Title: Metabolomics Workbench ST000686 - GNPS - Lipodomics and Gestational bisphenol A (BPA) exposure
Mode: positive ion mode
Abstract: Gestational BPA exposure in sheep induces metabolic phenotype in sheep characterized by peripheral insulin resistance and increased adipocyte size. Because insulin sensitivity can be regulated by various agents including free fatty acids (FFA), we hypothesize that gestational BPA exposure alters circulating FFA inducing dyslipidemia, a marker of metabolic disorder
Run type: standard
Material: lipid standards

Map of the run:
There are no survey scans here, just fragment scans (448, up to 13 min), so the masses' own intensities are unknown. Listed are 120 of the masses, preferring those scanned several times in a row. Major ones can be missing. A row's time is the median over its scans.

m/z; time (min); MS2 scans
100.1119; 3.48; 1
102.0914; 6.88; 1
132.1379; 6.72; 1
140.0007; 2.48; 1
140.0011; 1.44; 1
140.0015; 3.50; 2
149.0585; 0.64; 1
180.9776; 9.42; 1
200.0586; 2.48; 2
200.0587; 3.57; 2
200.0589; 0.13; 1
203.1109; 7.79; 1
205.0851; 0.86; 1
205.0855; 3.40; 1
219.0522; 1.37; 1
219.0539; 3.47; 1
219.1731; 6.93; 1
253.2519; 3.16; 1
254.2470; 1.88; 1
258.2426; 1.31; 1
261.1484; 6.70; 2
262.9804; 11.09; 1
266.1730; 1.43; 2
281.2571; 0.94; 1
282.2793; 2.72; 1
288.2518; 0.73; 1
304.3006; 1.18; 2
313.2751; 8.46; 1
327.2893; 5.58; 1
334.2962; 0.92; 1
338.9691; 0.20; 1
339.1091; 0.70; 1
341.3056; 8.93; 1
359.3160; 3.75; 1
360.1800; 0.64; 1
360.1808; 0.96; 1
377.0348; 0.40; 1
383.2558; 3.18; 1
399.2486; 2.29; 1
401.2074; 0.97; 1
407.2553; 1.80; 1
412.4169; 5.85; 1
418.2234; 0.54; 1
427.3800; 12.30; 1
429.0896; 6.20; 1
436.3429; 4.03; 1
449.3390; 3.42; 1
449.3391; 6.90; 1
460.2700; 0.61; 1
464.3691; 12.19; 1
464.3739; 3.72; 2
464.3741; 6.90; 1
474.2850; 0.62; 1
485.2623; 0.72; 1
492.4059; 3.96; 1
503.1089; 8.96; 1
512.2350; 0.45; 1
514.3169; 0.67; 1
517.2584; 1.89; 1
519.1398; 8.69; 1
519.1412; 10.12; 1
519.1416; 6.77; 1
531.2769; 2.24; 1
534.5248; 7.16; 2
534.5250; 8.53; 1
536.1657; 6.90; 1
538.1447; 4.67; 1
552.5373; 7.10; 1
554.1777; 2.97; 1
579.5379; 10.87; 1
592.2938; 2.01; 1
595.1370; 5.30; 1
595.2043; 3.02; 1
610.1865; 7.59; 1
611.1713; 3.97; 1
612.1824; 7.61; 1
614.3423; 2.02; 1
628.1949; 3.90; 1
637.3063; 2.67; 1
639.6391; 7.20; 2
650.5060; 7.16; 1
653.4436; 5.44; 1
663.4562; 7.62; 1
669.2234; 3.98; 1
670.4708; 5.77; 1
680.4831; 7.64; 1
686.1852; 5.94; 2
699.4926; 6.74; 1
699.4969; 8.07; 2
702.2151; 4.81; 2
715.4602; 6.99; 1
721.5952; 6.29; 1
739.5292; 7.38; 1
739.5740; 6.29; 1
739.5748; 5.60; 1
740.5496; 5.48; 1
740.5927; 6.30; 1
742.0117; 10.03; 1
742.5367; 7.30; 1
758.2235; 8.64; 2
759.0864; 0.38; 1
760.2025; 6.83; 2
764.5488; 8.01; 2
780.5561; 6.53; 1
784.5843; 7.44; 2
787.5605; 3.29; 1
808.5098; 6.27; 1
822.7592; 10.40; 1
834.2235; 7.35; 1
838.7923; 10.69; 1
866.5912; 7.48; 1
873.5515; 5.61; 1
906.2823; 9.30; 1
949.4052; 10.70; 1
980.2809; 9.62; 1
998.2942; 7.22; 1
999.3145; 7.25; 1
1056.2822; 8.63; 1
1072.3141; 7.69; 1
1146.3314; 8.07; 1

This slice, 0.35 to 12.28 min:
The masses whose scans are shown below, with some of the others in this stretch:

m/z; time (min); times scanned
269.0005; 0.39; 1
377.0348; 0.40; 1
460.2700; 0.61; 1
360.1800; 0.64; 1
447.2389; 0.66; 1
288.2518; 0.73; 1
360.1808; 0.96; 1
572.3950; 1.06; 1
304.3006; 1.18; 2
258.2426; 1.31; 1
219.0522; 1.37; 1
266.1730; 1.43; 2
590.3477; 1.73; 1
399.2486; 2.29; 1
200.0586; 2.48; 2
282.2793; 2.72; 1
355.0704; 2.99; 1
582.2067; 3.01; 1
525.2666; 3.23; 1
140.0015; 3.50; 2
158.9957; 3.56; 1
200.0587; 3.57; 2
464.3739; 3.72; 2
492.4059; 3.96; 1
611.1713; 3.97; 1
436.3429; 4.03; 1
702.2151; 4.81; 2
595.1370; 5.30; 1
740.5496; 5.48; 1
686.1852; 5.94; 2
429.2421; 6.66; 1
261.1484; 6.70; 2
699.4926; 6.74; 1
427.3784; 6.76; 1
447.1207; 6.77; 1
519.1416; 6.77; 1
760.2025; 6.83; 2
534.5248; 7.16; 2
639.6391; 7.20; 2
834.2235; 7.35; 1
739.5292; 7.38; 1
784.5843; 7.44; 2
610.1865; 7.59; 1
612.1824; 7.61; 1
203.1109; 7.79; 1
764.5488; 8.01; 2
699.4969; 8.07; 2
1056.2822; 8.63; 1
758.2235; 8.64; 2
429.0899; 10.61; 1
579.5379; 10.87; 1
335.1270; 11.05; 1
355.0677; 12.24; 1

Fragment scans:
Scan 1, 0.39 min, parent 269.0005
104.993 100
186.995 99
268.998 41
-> Probably not a sample metabolite as such: salt cluster ion, C6H9O6Na4+. (p = 0.97)

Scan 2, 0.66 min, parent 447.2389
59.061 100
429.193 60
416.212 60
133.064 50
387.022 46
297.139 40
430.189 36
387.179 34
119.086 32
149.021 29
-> Low-mass fragments fit 119.086 C9H11+, 59.061 C2H7N2+.

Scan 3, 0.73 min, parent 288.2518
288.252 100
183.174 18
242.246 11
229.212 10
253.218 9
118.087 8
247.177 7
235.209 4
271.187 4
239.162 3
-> Best ion formula, uncertain: C16H34NO3+. A better scan would help confirm this.

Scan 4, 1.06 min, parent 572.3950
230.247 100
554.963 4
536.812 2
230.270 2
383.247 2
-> Ranked ion formulas (unconfirmed): C34H54NO6+ 0.17.

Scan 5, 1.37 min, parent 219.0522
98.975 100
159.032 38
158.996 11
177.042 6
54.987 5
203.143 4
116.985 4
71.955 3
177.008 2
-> Reads as metal adduct ion. (p = 0.60)

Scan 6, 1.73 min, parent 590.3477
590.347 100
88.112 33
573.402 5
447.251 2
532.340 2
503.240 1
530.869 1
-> Ranked ion formulas (unconfirmed): C29H53NO9P+ 0.30; C36H48NO6+ 0.09. Low-mass fragments fit 88.112 C5H14N+.

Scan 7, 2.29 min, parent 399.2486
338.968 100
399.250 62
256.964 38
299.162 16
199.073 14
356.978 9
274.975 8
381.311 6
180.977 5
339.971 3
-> Best ion formula, uncertain: C18H40O7P+.

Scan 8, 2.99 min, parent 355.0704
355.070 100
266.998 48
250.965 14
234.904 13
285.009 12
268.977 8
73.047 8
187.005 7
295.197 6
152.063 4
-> Reads as siloxane background ion. (p = 0.95)

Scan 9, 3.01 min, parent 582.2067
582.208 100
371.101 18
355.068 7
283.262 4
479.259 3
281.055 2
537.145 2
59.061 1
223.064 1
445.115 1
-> Reads as siloxane background ion. (p = 0.95)

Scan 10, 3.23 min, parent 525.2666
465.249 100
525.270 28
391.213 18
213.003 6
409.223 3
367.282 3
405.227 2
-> Ranked ion formulas (unconfirmed): C27H41O10+ 0.09.

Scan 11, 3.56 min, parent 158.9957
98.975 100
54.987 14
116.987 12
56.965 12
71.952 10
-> Reads as inorganic or metal-containing ion. (p = 0.80)

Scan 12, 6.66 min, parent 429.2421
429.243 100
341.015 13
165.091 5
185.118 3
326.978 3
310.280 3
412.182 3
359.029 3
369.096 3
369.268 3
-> Not annotated.

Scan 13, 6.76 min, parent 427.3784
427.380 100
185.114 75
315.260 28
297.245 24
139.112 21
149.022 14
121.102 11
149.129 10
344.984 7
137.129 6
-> Low-mass fragments fit 139.112 C9H15O+, 121.102 C9H13+.

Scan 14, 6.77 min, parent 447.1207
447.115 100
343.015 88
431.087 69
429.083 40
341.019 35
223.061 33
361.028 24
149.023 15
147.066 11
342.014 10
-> Reads as metal adduct ion. (p = 0.56)

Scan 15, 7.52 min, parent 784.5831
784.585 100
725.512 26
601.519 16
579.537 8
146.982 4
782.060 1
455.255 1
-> Best ion formula, uncertain: C42H84NNaO8P+. (p = 0.63).
Annotated peaks: 784.585: precursor | 146.982: C2H5NaO4P+

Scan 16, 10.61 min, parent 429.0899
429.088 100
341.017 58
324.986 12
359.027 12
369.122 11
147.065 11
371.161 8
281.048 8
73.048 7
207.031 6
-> Reads as siloxane background ion. (p = 0.95)

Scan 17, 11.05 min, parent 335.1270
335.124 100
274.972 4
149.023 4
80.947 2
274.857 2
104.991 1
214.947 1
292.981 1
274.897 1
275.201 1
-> Best ion formula, uncertain: C19H20NaO4+. Another ion of the same compound would help confirm this.

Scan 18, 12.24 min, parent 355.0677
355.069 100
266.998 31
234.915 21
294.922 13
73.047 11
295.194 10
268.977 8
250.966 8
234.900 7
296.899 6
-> Reads as siloxane background ion. (p = 0.95)

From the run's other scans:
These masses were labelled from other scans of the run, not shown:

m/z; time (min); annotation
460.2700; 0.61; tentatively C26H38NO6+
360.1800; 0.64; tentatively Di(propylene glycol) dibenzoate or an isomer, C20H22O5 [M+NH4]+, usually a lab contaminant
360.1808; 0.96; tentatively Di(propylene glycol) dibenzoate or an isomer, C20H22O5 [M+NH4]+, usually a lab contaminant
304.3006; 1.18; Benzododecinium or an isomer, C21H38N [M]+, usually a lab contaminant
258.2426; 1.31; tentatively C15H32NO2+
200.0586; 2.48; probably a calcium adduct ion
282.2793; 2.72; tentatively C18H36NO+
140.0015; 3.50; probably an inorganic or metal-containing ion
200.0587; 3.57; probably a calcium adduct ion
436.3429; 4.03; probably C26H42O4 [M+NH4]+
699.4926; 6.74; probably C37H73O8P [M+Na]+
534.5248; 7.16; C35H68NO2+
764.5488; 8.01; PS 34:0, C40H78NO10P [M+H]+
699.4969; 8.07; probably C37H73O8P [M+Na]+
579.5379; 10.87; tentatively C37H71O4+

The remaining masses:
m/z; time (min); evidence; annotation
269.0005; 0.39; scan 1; probably a salt cluster ion
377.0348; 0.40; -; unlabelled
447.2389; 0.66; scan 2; unlabelled
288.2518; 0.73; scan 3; tentatively C16H34NO3+
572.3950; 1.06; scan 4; unlabelled
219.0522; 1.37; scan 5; probably a metal adduct ion
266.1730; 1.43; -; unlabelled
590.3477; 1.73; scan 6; unlabelled
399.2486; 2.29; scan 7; tentatively C18H40O7P+
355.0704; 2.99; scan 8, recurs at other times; probably a siloxane background ion (perhaps background, or a peak's tail)
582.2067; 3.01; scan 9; probably a siloxane background ion
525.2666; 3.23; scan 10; unlabelled
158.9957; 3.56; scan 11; probably an inorganic or metal-containing ion
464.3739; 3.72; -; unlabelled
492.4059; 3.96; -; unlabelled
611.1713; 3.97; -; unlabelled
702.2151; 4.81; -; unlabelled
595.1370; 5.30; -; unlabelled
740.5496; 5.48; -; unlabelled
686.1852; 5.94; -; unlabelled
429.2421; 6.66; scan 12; unlabelled
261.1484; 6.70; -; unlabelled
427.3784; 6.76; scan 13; unlabelled
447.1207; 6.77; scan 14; probably a metal adduct ion
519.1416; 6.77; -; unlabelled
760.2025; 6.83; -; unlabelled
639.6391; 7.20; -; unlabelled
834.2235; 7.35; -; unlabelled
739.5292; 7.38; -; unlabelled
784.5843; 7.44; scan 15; tentatively C42H84NNaO8P+
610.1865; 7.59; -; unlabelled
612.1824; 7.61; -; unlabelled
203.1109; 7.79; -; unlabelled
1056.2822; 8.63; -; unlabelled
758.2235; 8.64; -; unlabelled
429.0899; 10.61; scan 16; probably a siloxane background ion
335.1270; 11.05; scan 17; tentatively C19H20NaO4+
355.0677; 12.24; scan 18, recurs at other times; probably a siloxane background ion (perhaps background, or a peak's tail)